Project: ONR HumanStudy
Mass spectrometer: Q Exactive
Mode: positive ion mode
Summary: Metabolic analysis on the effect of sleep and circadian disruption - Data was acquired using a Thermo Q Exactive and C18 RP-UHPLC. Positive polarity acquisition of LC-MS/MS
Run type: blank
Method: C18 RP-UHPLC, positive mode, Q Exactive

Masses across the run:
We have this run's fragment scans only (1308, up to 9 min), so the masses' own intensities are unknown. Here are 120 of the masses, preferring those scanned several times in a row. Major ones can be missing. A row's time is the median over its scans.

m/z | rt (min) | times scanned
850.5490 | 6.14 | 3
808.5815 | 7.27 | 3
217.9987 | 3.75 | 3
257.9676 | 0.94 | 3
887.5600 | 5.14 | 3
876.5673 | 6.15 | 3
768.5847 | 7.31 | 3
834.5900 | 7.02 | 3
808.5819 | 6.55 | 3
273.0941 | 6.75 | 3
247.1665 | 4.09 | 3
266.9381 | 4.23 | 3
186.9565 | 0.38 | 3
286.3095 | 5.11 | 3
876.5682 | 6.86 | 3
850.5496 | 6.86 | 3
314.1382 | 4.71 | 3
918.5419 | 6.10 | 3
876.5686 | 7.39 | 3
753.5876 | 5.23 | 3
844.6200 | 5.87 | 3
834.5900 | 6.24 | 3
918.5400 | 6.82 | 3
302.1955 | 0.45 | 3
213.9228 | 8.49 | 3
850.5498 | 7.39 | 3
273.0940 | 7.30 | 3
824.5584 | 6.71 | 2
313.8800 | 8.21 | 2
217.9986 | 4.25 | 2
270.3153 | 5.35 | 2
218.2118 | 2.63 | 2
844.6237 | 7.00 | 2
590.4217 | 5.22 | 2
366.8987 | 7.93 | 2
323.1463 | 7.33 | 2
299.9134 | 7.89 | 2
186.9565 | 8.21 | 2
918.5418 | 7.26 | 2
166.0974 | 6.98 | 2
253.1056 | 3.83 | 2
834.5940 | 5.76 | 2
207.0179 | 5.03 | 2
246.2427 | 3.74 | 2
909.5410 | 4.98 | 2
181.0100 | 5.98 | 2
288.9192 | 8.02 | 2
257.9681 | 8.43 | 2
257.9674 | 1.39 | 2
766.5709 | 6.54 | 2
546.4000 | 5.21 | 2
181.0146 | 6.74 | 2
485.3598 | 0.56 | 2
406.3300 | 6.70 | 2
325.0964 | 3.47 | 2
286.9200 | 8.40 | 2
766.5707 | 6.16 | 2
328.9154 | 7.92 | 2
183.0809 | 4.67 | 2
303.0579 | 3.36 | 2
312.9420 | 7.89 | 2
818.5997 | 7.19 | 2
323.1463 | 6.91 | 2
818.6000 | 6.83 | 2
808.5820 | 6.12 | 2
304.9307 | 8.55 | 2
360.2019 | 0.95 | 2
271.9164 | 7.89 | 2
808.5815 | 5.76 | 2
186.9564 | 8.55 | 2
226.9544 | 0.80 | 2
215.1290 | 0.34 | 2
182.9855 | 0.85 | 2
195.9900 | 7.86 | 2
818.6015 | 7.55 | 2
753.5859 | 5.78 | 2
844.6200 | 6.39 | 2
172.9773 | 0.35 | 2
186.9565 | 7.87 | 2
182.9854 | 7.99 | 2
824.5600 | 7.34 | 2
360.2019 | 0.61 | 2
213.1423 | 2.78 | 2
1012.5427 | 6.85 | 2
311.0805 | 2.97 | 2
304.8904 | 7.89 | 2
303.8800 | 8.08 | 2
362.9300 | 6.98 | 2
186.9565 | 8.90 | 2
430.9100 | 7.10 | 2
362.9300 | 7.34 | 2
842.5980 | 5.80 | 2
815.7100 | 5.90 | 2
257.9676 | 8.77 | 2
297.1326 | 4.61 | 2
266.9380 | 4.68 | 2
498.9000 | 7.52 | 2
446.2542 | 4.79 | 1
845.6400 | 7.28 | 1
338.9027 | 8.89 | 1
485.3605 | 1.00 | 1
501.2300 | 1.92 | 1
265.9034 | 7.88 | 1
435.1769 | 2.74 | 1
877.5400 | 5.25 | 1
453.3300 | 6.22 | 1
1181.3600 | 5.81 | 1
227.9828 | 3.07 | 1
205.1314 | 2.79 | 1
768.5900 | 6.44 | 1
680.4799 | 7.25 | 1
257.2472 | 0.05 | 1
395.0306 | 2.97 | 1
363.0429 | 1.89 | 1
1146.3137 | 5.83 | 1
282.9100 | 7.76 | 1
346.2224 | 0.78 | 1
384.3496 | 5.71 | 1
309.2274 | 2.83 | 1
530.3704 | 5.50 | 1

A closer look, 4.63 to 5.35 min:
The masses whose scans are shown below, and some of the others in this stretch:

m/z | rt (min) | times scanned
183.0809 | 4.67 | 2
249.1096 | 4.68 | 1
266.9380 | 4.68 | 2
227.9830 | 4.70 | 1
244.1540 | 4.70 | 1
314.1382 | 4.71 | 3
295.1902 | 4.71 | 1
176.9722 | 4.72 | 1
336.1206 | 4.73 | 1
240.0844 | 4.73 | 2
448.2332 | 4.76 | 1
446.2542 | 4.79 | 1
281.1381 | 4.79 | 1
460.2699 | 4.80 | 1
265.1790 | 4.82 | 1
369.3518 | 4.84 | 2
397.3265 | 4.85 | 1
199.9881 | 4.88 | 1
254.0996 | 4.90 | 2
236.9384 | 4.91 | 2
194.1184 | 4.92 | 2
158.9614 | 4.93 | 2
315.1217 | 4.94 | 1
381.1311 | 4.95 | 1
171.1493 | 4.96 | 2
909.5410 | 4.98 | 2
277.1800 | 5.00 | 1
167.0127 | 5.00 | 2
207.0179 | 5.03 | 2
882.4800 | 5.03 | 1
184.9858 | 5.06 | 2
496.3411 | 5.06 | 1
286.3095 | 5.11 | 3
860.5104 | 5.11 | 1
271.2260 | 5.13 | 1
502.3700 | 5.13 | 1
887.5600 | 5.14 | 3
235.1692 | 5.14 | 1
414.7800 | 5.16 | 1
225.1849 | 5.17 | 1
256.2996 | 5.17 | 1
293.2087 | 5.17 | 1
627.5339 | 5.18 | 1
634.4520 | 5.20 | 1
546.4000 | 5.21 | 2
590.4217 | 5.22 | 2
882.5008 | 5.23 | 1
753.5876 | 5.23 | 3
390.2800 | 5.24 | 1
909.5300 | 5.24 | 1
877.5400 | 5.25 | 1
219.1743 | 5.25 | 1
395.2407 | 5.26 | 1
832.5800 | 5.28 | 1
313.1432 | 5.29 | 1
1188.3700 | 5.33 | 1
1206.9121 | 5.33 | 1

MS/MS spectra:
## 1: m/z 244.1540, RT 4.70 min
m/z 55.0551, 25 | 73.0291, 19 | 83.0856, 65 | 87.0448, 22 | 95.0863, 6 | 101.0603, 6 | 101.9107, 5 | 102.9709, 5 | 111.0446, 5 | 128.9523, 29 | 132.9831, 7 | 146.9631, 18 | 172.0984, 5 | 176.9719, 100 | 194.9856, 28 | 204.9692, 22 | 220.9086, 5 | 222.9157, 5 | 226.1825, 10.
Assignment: Tentative composition C12H22NO4+. Some main peaks are unassigned, so the spectrum may be mixed.

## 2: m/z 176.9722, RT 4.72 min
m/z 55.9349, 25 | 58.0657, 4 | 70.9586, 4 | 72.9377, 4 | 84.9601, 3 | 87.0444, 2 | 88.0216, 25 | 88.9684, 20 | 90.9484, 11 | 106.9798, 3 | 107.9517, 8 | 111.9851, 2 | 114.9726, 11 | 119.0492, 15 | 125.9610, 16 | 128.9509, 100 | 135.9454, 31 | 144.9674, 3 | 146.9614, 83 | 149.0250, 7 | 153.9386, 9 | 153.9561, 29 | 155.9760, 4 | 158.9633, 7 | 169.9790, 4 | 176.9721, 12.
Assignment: Reads as inorganic or metal-containing ion. Confidence 0.80.

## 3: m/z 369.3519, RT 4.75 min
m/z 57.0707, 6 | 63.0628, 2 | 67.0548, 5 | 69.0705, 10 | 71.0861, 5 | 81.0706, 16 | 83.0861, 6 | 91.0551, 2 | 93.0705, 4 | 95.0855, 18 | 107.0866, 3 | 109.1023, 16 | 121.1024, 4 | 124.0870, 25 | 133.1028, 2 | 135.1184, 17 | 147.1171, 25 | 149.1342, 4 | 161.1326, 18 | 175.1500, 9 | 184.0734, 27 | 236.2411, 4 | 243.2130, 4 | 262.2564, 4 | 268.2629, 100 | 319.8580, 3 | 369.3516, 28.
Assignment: Tentative composition C27H45+. Some main peaks are unassigned, so the spectrum may be mixed.

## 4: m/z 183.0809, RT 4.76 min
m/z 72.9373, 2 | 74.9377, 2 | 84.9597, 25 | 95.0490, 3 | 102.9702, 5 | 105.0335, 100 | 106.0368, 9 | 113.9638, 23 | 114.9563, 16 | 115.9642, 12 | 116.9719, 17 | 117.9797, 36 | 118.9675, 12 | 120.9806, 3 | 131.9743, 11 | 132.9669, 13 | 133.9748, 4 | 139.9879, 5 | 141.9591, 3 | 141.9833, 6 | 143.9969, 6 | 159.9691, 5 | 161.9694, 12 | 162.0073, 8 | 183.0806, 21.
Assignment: Losses from the precursor: C6H6 to 105.0335. Likely Benzophenone, O=C(c1ccccc1)c1ccccc1 (C13H10O, [M+H]+). Some main peaks are unassigned, so the spectrum may be mixed.

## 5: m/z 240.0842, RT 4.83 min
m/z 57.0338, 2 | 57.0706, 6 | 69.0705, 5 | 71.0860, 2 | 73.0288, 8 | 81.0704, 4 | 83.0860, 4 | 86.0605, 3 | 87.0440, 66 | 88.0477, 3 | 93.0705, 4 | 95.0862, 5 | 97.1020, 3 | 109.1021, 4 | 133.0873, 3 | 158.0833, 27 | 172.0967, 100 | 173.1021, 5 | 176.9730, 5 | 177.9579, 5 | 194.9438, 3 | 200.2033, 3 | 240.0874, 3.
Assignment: No confident formula. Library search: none.

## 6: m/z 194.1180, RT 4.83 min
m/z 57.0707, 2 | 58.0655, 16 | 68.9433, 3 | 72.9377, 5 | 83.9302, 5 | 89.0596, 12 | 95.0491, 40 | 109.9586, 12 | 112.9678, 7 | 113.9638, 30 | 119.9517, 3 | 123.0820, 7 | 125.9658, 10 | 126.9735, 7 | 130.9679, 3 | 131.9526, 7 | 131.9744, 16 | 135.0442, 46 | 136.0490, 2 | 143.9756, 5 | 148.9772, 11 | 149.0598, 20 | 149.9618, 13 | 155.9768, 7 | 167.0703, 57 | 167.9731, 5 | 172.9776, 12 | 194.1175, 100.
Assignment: Losses from the precursor: C2H7N to 149.0598, C3H9N to 135.0442. Likely formula C11H15NO2 ([M+H]+, ion C11H16NO2+).

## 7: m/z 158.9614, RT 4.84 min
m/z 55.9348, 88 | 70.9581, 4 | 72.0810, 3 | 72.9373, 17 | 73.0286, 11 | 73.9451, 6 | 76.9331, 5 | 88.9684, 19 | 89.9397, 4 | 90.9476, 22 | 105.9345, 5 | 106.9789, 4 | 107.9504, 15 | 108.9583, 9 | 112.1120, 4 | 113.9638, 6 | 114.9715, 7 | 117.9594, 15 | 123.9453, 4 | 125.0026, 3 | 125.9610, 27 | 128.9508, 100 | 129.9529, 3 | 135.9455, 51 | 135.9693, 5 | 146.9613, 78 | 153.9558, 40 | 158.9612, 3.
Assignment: Reads as salt cluster ion. Confidence 0.80.

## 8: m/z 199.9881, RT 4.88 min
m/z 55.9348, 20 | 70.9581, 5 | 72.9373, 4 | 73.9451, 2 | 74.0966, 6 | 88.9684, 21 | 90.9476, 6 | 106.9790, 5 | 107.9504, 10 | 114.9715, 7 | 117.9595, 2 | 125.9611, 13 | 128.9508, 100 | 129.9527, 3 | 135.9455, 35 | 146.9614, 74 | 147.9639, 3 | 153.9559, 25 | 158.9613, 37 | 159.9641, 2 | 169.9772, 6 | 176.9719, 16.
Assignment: Reads as inorganic or metal-containing ion. Confidence 0.80.

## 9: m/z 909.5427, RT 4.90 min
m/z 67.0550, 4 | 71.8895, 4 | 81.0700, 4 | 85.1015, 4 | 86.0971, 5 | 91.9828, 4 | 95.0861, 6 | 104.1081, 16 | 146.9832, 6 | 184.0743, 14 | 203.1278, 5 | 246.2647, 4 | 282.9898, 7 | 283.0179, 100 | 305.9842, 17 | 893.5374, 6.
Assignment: Likely formula C47H83O13P ([M+Na]+, ion C47H83NaO13P+). A better scan would help confirm this. Confidence 0.74.

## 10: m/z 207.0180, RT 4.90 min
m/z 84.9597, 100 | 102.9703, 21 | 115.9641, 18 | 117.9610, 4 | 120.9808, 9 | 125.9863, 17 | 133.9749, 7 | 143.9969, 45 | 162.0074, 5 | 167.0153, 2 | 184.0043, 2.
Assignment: Reads as inorganic or metal-containing ion. Confidence 0.80.

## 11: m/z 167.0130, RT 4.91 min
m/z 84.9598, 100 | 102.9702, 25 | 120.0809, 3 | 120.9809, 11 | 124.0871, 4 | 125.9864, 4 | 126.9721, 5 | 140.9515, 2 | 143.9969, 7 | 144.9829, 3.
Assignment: Reads as inorganic or metal-containing ion. Confidence 0.80.

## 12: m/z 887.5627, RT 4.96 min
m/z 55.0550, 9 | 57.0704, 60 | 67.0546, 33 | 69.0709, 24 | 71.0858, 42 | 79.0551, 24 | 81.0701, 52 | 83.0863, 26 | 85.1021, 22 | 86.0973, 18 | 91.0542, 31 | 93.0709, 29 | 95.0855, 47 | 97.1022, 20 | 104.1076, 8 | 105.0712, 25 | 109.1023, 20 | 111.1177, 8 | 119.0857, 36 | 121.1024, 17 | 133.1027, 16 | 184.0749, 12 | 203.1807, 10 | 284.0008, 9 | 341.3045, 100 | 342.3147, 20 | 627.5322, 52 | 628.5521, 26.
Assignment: No confident formula. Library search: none.

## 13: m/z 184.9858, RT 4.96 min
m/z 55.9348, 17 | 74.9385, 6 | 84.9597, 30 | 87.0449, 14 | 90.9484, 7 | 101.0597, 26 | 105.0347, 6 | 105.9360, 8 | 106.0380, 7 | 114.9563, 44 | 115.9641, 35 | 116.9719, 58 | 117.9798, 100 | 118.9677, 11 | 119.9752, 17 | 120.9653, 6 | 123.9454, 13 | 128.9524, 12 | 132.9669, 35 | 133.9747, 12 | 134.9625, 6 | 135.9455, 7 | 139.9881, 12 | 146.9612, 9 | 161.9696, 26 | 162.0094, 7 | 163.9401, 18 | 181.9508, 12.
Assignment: Reads as inorganic or metal-containing ion. A better scan would help confirm this. Confidence 0.78.

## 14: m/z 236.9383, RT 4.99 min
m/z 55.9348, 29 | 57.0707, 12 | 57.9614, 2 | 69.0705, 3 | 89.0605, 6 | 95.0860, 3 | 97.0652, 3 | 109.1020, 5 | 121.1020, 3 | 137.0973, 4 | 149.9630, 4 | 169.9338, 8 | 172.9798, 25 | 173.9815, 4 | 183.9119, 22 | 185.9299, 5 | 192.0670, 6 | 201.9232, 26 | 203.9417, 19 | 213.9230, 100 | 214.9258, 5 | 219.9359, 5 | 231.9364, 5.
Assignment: Reads as inorganic or metal-containing ion. Confidence 0.80.

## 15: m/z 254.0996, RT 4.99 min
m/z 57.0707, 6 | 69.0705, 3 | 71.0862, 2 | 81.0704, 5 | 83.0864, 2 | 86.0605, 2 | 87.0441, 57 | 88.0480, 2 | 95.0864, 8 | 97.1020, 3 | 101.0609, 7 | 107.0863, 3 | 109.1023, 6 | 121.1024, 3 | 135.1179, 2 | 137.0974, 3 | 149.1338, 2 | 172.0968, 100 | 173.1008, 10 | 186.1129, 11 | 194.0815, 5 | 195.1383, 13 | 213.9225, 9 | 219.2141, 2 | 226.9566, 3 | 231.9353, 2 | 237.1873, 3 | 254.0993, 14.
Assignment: Tentatively 2-[acetyl(2-acetyloxyethyl)amino]ethyl acetate, CC(=O)OCCN(CCOC(C)=O)C(C)=O (C10H17NO5, [M+Na]+). Confidence 0.61.
Ranked candidates for C10H17NO5 [M+Na]+: 0.61 2-[acetyl(2-acetyloxyethyl)amino]ethyl acetate, CC(=O)OCCN(CCOC(C)=O)C(C)=O | 0.39 something else

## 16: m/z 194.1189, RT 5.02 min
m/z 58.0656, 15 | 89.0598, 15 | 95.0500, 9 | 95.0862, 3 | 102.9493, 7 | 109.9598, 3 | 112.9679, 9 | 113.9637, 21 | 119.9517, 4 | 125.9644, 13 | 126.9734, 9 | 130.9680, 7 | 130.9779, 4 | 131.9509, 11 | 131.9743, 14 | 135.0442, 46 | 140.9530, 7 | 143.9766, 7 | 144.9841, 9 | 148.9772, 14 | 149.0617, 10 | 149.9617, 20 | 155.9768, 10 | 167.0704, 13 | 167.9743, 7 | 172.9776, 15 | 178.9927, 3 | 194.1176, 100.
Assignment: Losses from the precursor: C2H7N to 149.0617. Tentative composition C11H16NO2+. A better scan would help confirm this.

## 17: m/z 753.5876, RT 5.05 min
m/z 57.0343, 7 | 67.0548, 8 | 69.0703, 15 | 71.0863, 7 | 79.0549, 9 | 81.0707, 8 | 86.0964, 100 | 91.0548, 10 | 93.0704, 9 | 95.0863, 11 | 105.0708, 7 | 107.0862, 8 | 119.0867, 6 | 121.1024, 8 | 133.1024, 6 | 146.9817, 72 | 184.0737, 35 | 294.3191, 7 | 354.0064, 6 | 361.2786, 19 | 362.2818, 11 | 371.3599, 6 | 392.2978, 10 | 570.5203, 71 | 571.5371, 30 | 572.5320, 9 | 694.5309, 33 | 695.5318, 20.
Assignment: Likely the lipid SM 36:1;O2 (C41H83N2O6P, [M+Na]+). A better scan would help confirm this. Confidence 0.75.

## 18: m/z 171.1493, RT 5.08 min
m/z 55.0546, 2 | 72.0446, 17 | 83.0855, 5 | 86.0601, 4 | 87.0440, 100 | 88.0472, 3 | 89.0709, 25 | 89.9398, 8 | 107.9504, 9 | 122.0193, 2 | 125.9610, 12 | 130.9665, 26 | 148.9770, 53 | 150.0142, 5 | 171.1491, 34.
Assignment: Likely formula C9H18N2O ([M+H]+, ion C9H19N2O+). Some main peaks are unassigned, so the spectrum may be mixed.

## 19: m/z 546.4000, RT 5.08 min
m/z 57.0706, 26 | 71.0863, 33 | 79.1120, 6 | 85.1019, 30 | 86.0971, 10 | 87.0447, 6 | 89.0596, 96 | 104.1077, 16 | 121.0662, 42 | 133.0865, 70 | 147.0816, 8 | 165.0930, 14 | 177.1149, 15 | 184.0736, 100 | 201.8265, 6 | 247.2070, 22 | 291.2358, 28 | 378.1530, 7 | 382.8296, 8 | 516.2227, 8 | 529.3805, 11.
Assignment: No confident formula. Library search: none.

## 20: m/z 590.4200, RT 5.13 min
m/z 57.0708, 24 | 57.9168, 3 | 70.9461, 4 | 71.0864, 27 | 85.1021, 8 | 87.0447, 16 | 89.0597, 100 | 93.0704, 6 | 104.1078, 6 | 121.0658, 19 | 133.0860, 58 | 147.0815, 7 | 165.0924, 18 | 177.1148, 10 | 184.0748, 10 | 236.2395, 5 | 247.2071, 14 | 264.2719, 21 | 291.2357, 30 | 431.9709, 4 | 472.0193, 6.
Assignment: [M+NH4]+ of C31H56O9; a weak lead is CCCCCCCCCc1ccc(OCCOCCOCCOCCOCCOCCOCCOCCO)cc1 or something close to it. Confidence 0.53. Likely class: Phenol ethers.
Ranked candidates for C31H56O9 [M+NH4]+: 0.42 CCCCCCCCCc1ccc(OCCOCCOCCOCCOCCOCCOCCOCCO)cc1 | 0.07 CCCCCCC(C)(C)c1ccc(OCCOCCOCCOCCOCCOCCOCCOCCO)cc1 | 0.03 CCC(C)CCC(CC)c1ccc(OCCOCCOCCOCCOCCOCCOCCOCCO)cc1 | 0.48 something else

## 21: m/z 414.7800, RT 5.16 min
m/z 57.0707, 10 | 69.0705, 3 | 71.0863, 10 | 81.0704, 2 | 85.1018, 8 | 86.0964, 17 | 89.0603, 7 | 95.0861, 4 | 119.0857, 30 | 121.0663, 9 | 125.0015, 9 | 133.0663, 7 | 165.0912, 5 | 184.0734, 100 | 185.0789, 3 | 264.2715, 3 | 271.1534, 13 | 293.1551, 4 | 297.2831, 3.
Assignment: No confident formula. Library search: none.

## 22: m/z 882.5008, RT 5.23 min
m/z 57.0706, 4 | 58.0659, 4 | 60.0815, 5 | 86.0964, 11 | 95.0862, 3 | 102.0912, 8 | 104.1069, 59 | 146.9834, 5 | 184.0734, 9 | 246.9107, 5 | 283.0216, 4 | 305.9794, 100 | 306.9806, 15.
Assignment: No confident formula. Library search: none.

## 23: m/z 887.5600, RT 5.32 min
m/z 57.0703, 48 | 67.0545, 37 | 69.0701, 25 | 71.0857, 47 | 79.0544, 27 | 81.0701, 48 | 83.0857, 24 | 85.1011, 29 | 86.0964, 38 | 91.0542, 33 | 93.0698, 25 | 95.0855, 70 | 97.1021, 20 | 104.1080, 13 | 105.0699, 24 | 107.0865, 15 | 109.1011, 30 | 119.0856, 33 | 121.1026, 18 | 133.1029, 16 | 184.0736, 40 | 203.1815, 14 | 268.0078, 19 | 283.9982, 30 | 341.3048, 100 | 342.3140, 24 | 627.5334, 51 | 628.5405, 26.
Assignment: No confident formula. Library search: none.

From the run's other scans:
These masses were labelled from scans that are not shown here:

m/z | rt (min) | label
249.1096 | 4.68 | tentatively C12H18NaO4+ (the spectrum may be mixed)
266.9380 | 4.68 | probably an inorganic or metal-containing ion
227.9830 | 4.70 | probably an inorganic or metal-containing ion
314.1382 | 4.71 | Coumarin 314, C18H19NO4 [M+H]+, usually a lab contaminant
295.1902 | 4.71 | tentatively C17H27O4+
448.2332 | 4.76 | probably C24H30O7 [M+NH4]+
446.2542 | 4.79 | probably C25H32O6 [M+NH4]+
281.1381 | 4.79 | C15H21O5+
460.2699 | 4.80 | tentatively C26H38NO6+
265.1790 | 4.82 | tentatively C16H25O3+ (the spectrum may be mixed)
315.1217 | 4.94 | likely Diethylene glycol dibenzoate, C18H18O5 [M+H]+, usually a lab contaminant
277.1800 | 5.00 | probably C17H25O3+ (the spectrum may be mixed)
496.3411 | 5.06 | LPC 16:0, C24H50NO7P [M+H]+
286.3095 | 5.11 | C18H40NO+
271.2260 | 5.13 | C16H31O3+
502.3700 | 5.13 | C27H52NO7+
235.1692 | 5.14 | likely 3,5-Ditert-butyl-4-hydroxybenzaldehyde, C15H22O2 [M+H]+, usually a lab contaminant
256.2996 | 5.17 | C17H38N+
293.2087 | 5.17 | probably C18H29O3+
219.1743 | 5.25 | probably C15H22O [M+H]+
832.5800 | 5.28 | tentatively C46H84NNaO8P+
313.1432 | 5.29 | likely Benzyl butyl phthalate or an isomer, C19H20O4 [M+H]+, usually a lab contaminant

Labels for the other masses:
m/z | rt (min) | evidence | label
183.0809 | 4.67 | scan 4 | likely Benzophenone, C13H10O [M+H]+ (the spectrum may be mixed), usually a lab contaminant
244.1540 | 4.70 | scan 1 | tentatively C12H22NO4+ (the spectrum may be mixed)
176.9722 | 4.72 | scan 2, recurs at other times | probably an inorganic or metal-containing ion (perhaps background, or a peak's tail)
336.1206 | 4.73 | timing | probably [M+Na]+ of the molecule that gives 314.1382 (Coumarin 314), usually a lab contaminant
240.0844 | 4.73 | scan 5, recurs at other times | unlabelled (perhaps background, or a peak's tail)
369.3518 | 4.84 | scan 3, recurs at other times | tentatively C27H45+ (the spectrum may be mixed) (perhaps background, or a peak's tail)
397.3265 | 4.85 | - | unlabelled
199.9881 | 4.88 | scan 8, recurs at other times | probably an inorganic or metal-containing ion (perhaps background, or a peak's tail)
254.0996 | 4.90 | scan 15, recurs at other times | tentatively 2-[acetyl(2-acetyloxyethyl)amino]ethyl acetate, C10H17NO5 [M+Na]+, usually a lab contaminant (perhaps background, or a peak's tail)
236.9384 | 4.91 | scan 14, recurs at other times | probably an inorganic or metal-containing ion (perhaps background, or a peak's tail)
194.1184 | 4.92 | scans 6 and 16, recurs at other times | probably C11H15NO2 [M+H]+ (perhaps background, or a peak's tail)
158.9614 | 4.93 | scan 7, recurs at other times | probably a salt cluster ion (perhaps background, or a peak's tail)
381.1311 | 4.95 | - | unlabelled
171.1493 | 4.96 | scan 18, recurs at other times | probably C9H18N2O [M+H]+ (the spectrum may be mixed) (perhaps background, or a peak's tail)
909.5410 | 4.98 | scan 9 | probably C47H83O13P [M+Na]+
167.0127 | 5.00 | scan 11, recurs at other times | probably an inorganic or metal-containing ion (perhaps background, or a peak's tail)
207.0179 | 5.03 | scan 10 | probably an inorganic or metal-containing ion
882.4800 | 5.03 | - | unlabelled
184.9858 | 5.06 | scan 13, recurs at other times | probably an inorganic or metal-containing ion (perhaps background, or a peak's tail)
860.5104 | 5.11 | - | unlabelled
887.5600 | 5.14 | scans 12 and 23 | unlabelled
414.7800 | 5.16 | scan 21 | unlabelled
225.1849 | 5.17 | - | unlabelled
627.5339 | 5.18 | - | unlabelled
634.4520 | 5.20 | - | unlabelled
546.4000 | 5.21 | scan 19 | unlabelled
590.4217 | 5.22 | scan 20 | tentatively CCCCCCCCCc1ccc(OCCOCCOCCOCCOCCOCCOCCOCCO)cc1 or an isomer, C31H56O9 [M+NH4]+, usually a lab contaminant
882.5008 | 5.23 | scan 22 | unlabelled
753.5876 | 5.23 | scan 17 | likely SM 36:1;O2, C41H83N2O6P [M+Na]+
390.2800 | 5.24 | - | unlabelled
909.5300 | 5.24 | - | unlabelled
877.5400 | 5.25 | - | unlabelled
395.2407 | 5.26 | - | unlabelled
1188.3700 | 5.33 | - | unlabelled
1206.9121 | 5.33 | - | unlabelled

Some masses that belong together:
- At 4.71 min, 2 masses probably come from one molecule, Coumarin 314 (C18H19NO4), usually a lab contaminant: 314.1382 [M+H]+ and 336.1206 [M+Na]+.